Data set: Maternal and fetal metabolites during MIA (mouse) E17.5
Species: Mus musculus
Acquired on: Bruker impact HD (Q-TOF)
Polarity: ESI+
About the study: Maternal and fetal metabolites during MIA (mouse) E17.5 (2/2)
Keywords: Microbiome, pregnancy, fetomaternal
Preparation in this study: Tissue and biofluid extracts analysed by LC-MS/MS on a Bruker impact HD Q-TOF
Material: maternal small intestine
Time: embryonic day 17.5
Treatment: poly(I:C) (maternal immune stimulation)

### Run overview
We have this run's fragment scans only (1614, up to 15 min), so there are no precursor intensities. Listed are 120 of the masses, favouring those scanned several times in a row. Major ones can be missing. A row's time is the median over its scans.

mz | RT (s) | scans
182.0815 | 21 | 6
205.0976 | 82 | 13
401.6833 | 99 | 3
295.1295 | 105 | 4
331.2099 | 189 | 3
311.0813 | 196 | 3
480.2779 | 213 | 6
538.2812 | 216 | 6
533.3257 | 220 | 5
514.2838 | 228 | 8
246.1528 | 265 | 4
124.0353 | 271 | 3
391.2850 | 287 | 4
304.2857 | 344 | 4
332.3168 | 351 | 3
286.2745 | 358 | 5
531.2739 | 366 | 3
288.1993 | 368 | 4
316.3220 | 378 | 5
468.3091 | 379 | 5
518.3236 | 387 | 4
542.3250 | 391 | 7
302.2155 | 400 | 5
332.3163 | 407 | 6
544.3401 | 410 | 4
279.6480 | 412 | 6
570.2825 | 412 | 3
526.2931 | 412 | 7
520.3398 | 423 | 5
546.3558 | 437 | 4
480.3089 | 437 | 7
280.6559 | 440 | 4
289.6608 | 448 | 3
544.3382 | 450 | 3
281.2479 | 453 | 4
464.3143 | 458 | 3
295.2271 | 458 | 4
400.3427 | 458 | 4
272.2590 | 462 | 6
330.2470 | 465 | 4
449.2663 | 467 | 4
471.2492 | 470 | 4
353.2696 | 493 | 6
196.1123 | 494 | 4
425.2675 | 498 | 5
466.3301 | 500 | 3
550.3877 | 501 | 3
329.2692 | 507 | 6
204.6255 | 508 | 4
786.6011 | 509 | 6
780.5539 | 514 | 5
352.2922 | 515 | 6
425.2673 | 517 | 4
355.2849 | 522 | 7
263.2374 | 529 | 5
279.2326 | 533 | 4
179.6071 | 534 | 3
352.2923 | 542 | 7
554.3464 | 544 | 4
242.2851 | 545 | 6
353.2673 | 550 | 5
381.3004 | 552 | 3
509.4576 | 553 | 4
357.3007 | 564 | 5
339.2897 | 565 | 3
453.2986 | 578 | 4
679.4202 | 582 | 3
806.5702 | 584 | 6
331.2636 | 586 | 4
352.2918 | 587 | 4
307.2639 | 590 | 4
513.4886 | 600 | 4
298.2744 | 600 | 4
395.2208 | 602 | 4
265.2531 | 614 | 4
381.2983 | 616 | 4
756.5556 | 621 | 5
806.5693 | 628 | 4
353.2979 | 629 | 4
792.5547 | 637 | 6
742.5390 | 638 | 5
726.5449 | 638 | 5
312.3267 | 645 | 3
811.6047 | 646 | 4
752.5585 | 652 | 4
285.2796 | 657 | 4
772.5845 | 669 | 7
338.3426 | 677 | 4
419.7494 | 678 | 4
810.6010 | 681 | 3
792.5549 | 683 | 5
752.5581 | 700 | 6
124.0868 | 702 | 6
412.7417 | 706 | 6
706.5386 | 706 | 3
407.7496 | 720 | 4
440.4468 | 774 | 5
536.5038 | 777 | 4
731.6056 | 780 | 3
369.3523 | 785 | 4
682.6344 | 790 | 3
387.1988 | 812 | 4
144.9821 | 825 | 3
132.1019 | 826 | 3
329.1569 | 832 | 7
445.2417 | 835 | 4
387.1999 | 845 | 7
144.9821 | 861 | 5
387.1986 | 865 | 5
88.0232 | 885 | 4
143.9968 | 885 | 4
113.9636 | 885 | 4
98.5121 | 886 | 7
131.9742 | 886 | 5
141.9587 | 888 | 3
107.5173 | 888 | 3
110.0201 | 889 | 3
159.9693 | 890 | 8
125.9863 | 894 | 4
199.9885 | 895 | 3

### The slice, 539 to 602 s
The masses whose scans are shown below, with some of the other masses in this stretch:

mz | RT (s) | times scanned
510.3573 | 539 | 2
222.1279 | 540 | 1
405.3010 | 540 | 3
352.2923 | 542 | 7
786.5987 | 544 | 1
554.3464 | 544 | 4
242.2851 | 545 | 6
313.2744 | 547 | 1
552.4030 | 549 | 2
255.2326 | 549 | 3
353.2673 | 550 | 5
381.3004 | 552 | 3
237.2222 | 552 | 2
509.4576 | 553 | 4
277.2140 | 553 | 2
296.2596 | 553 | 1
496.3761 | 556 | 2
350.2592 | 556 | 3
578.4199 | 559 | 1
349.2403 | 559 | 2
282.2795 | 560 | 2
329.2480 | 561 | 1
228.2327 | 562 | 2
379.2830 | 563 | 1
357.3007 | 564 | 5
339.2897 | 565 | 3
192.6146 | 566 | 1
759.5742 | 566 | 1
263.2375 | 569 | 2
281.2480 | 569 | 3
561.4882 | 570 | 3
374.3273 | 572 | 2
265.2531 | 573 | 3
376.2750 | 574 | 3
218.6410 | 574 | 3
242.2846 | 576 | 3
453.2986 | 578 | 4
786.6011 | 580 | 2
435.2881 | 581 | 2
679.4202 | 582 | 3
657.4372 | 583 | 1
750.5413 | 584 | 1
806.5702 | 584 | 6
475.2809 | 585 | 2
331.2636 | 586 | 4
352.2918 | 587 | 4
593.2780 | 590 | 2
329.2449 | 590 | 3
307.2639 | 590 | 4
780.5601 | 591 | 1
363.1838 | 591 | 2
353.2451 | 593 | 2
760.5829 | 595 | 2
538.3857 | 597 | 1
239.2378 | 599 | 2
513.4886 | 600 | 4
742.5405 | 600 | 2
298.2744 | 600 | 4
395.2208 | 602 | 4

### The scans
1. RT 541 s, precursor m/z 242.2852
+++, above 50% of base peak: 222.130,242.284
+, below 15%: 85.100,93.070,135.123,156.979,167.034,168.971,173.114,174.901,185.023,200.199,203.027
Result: Tentative composition C16H36N+. A better scan would help confirm this. Much of the strong signal is not assigned to this ion.

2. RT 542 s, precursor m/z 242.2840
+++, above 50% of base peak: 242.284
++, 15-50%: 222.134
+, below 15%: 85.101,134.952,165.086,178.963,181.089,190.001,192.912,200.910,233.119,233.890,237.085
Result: Tentative composition C16H36N+. A better scan would help confirm this.

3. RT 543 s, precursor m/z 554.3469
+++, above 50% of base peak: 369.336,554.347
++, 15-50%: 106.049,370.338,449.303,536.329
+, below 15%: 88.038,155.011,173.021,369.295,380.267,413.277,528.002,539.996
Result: Probably LPS 20:0, C26H52NO9P, as [M+H]+. A better scan would help confirm this. Estimated probability 0.73.
Annotated peaks: 554.347 C26H53NO9P+ (precursor); 449.303 C23H46O6P+; 369.336 C23H45O3+; 173.021 C3H10O6P+; 155.011 C3H8O5P+; 106.049 C3H8NO3+

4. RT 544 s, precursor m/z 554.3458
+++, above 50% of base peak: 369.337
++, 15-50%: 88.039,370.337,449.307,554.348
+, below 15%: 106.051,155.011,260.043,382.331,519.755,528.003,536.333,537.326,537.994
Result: Probably LPS 20:0, C26H52NO9P, as [M+H]+. Estimated probability 0.86.
Annotated peaks: 554.348 C26H53NO9P+ (precursor); 536.333 C26H51NO8P+ loss of H2O; 382.331 C23H44NO3+; 369.337 C23H45O3+; 155.011 C3H8O5P+; 106.051 C3H8NO3+; 88.039 C3H6NO2+

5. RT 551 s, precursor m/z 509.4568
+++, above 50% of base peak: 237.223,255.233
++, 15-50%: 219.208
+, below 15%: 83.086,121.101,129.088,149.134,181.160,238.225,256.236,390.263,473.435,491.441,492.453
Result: Possibly a dimer of the ion at 255.233. Precursor loses 2 H2O to 473.435. Low-mass fragments fit 121.101 C9H13+, 83.086 C6H11+. No formula scored well. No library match.

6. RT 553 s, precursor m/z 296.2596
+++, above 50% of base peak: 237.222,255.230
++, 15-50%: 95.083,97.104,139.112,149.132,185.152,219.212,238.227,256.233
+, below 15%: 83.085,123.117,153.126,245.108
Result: Low-mass fragments fit 149.132 C11H17+, 139.112 C9H15O+, 123.117 C9H15+. No formula scored well. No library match.

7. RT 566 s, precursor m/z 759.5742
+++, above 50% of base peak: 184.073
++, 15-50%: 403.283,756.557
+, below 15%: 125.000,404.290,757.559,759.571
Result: Probably PC 34:2, C42H80NO8P, as [M+H]+. The selected precursor is its M+1 isotope peak. Estimated probability 0.90.

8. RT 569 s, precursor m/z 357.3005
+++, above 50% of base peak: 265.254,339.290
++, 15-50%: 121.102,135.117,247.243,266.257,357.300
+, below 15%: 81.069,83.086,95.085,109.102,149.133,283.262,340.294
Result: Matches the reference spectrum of MG 18:1: C21H40O4, ion [M+H]+. The chain is known only by its carbons and double bonds. Class: monoacylglycerol.
Annotated peaks: 357.300 C21H41O4+ (precursor); 339.290 C21H39O3+ loss of H2O; 283.262 C18H35O2+ loss of C3H6O2; 265.254 C18H33O+ loss of C3H8O3; 247.243 C18H31+; 149.133 C11H17+; 135.117 C10H15+; 121.102 C9H13+; 109.102 C8H13+; 95.085 C7H11+; 83.086 C6H11+; 81.069 C6H9+

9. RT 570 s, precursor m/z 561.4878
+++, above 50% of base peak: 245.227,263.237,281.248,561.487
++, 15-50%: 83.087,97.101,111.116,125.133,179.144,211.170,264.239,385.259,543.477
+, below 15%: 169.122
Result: The ion is C36H65O4+. Estimated probability 1.00. Likely class: Fatty Acyls.
Annotated peaks: 561.487 C36H65O4+ (precursor); 543.477 C36H63O3+ loss of H2O; 281.248 C18H33O2+; 263.237 C18H31O+; 245.227 C18H29+; 211.170 C13H23O2+; 179.144 C12H19O+; 169.122 C10H17O2+; 125.133 C9H17+; 97.101 C7H13+; 83.087 C6H11+

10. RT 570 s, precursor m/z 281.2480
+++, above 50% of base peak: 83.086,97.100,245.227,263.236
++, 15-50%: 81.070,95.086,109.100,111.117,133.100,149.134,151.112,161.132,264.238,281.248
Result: The ion is C18H33O2+. Estimated probability 1.00. Likely class: Fatty Acyls.
Annotated peaks: 281.248 C18H33O2+ (precursor); 263.236 C18H31O+ loss of H2O; 245.227 C18H29+ loss of 2 H2O; 151.112 C10H15O+; 133.100 C10H13+; 111.117 C8H15+; 109.100 C8H13+; 97.100 C7H13+; 95.086 C7H11+; 83.086 C6H11+; 81.070 C6H9+

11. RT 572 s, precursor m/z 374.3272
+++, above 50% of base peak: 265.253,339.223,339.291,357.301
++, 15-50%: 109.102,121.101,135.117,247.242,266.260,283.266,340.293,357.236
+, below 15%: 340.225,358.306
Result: [M+NH4]+ of MG 18:1, C21H40O4. Estimated probability 0.91.
Annotated peaks: 357.301 C21H41O4+ loss of NH3; 339.291 C21H39O3+ loss of H2O + NH3; 265.253 C18H33O+; 247.242 C18H31+; 135.117 C10H15+; 121.101 C9H13+; 109.102 C8H13+

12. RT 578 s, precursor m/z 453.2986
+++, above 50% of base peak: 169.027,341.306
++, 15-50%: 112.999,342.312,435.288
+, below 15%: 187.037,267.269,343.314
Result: Tentatively CCCCCCCCCCCCCCCCCC(=O)OCC(O)COP(=O)(O)OC or a related isomer (C22H45O7P, [M+H]+). Estimated probability 0.52.
Chance of each structure for C22H45O7P [M+H]+: 38% CCCCCCCCCCCCCCCCCC(=O)OCC(O)COP(=O)(O)OC; 3% CCCCCCCCCCCCCCCCCC(=O)OC(CO)COP(=O)(O)OC (in silico); 59% not listed
Annotated peaks: 435.288 C22H44O6P+ loss of H2O; 341.306 C21H41O3+; 267.269 C18H35O+; 187.037 C4H12O6P+; 169.027 C4H10O5P+; 112.999 CH6O4P+

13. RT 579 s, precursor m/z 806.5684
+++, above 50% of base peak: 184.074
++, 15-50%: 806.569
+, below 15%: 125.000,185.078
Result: Probably PC 38:6, C46H80NO8P, as [M+H]+. A better scan would help confirm this. Estimated probability 0.81.
Annotated peaks: 806.569 C46H81NO8P+ (precursor); 184.074 C5H15NO4P+; 125.000 C2H6O4P+

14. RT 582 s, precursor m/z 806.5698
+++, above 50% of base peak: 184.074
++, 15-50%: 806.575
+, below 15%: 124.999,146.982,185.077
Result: Probably PC 38:6, C46H80NO8P, as [M+H]+. A better scan would help confirm this. Estimated probability 0.83.
Annotated peaks: 806.575 C46H81NO8P+ (precursor); 184.074 C5H15NO4P+; 124.999 C2H6O4P+

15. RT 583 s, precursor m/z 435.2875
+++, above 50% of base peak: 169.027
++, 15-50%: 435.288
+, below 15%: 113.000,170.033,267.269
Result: Elutes with scan 12, and together they fit one molecule, C22H45O7P, as [M+H]+ there and [M+H-H2O]+ here. So this ion is probably C22H44O6P+.

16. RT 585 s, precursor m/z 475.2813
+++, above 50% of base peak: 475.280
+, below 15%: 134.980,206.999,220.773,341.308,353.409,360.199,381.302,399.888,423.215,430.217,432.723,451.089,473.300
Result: The ion is C22H45NaO7P+. A better scan would help confirm this.

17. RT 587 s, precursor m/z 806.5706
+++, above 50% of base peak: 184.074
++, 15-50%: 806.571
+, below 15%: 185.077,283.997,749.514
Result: Ion C46H81NO8P+, likely [M+H]+ of C46H80NO8P; structure open. Estimated probability 0.98. Likely class: Glycerophospholipids.
Annotated peaks: 806.571 C46H81NO8P+ (precursor); 184.074 C5H15NO4P+

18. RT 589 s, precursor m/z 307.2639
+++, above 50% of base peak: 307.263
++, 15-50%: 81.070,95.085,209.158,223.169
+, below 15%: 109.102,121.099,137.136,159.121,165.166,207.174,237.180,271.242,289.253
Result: The ion is C20H35O2+.

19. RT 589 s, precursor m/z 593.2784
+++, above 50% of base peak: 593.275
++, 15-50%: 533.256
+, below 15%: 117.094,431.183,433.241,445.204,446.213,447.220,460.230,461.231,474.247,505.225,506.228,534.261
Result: Tentative composition C35H37N4O5+. A better scan would help confirm this. Estimated probability 0.51.
Annotated peaks: 593.275 C35H37N4O5+ (precursor); 446.213 C31H28NO2+; 431.183 C25H25N3O4+•

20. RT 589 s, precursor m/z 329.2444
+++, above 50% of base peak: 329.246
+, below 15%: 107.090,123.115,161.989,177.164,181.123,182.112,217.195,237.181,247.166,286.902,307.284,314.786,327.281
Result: Tentative composition C20H34NaO2+. This ion alone may not settle the call.

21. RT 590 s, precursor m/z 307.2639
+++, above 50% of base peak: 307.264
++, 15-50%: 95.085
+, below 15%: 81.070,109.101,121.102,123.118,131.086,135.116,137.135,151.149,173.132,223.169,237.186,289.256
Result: Ion C20H35O2+, likely [M+H]+ of C20H34O2; structure open. Estimated probability 0.78.
Annotated peaks: 307.264 C20H35O2+ (precursor); 223.169 C14H23O2+ loss of C6H12; 151.149 C11H19+; 135.116 C10H15+; 131.086 C10H11+; 123.118 C9H15+; 121.102 C9H13+; 109.101 C8H13+; 95.085 C7H11+; 81.070 C6H9+

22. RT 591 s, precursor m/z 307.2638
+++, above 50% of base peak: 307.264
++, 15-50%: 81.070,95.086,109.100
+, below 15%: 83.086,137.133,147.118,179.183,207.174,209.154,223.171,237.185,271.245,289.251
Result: The ion is C20H35O2+. Estimated probability 1.00.
Annotated peaks: 307.264 C20H35O2+ (precursor); 237.185 C15H25O2+ loss of C5H10; 209.154 C13H21O2+ loss of C7H14; 207.174 C14H23O+; 147.118 C11H15+; 137.133 C10H17+; 95.086 C7H11+; 83.086 C6H11+; 81.070 C6H9+

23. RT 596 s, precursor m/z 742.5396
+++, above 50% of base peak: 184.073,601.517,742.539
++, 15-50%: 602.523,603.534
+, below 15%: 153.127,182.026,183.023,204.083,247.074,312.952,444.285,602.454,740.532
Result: The ion is C41H77NO8P+. Estimated probability 0.94. Likely class: Glycerophospholipids.
Annotated peaks: 603.534 C39H71O4+; 602.454 C33H65NO6P+; 601.517 C39H69O4+; 247.074 C10H16O5P+; 184.073 C5H15NO4P+; 153.127 C10H17O+

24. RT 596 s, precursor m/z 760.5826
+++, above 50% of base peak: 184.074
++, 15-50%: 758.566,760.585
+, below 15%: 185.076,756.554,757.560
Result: Level 3: PC 34:1 | C42H82NO8P | [M+H]+.
Annotated peaks: 760.585 C42H83NO8P+ (precursor); 184.074 C5H15NO4P+

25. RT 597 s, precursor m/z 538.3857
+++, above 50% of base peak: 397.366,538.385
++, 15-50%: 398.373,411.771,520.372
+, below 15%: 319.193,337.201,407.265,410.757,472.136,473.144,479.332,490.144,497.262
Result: Lipid: LPE 22:0 (C27H56NO7P, [M+H]+).

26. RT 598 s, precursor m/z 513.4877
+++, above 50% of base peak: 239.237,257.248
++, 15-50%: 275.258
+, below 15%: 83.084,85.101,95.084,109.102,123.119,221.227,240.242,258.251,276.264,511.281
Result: The ion is C32H65O4+. Estimated probability 1.00. Likely class: Fatty Acyls.
Annotated peaks: 275.258 C16H35O3+; 257.248 C16H33O2+; 239.237 C16H31O+; 221.227 C16H29+; 109.102 C8H13+; 85.101 C6H13+

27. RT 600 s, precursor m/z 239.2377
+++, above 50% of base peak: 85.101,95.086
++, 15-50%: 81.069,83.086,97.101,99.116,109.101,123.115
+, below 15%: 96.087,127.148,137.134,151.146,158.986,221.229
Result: The ion is C16H31O+. Estimated probability 1.00. Likely class: Fatty Acyls.
Annotated peaks: 127.148 C9H19+; 109.101 C8H13+; 99.116 C7H15+; 97.101 C7H13+; 95.086 C7H11+; 85.101 C6H13+; 83.086 C6H11+; 81.069 C6H9+

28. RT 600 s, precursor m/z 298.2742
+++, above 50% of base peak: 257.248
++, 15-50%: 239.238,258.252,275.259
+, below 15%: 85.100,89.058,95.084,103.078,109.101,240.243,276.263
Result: The ion is C18H36NO2+. Estimated probability 0.95.
Annotated peaks: 257.248 C16H33O2+ loss of C2H3N; 239.238 C16H31O+ loss of C2H5NO; 109.101 C8H13+; 85.100 C6H13+

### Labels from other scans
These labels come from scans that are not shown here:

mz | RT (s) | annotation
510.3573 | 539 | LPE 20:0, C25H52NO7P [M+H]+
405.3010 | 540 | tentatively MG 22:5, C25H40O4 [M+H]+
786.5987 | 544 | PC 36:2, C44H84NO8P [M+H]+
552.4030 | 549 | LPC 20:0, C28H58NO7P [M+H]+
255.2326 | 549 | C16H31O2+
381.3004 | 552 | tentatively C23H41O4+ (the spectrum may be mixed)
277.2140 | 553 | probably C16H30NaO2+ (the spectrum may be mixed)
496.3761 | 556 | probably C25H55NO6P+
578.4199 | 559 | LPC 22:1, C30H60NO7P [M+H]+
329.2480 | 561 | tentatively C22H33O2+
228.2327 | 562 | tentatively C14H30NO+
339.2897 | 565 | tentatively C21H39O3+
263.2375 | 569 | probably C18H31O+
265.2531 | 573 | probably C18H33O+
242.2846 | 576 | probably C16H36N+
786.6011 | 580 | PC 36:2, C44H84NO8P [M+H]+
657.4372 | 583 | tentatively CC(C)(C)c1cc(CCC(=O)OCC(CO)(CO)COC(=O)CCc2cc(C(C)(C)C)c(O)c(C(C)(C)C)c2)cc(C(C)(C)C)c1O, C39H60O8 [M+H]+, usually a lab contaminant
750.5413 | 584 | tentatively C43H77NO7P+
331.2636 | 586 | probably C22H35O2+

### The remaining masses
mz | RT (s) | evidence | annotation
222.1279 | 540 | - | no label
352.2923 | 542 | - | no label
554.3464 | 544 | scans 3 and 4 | likely LPS 20:0, C26H52NO9P [M+H]+
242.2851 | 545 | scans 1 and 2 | tentatively C16H36N+ (the spectrum may be mixed)
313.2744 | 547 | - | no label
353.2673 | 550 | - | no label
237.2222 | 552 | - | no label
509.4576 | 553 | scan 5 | no label
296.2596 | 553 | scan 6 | no label
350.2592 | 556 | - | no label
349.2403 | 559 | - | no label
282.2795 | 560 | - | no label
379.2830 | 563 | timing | probably [M+Na]+ of the molecule that gives 357.3007 (putatively MG 18:1)
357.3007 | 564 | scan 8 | putatively MG 18:1, C21H40O4 [M+H]+
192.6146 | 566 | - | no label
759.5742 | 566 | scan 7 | perhaps an isotope peak of C42H81NO8P+
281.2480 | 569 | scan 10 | C18H33O2+
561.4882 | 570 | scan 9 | C36H65O4+
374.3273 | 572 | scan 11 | MG 18:1, C21H40O4 [M+NH4]+
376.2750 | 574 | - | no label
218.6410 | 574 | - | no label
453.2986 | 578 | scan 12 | tentatively CCCCCCCCCCCCCCCCCC(=O)OCC(O)COP(=O)(O)OC or an isomer, C22H45O7P [M+H]+
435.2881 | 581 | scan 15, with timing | probably [M+H-H2O]+ of the molecule that gives 453.2986 (tentatively CCCCCCCCCCCCCCCCCC(=O)OCC(O)COP(=O)(O)OC or an isomer)
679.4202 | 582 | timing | probably [M+Na]+ of the molecule that gives 657.4372 (C39H60O8), usually a lab contaminant
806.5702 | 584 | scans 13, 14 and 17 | likely PC 38:6, C46H80NO8P [M+H]+
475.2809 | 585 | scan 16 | probably C22H45NaO7P+
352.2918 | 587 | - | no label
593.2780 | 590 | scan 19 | tentatively C35H37N4O5+
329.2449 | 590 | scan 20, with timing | probably [M+Na]+ of the molecule that gives 307.2639 (C20H34O2)
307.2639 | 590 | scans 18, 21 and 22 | probably C20H34O2 [M+H]+
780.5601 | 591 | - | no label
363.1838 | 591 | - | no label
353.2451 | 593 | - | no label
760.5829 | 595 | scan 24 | PC 34:1, C42H82NO8P [M+H]+
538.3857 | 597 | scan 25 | LPE 22:0, C27H56NO7P [M+H]+
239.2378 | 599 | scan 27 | C16H31O+
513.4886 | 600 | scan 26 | C32H65O4+
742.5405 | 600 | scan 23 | C41H77NO8P+
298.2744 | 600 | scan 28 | C18H36NO2+
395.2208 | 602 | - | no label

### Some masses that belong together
- At 564 s, 2 masses probably come from one molecule, putatively MG 18:1 (C21H40O4): 357.3007 [M+H]+ and 379.2830 [M+Na]+.
- At 578 s, 2 masses probably come from one molecule, tentatively CCCCCCCCCCCCCCCCCC(=O)OCC(O)COP(=O)(O)OC or an isomer (C22H45O7P): 453.2986 [M+H]+ and 435.2881 [M+H-H2O]+.
- At 583 s, 2 masses probably come from one molecule, tentatively CC(C)(C)c1cc(CCC(=O)OCC(CO)(CO)COC(=O)CCc2cc(C(C)(C)C)c(O)c(C(C)(C)C)c2)cc(C(C)(C)C)c1O (C39H60O8), usually a lab contaminant: 657.4372 [M+H]+ and 679.4202 [M+Na]+.
- At 590 s, 2 masses probably come from one molecule, C20H34O2: 307.2639 [M+H]+ and 329.2449 [M+Na]+.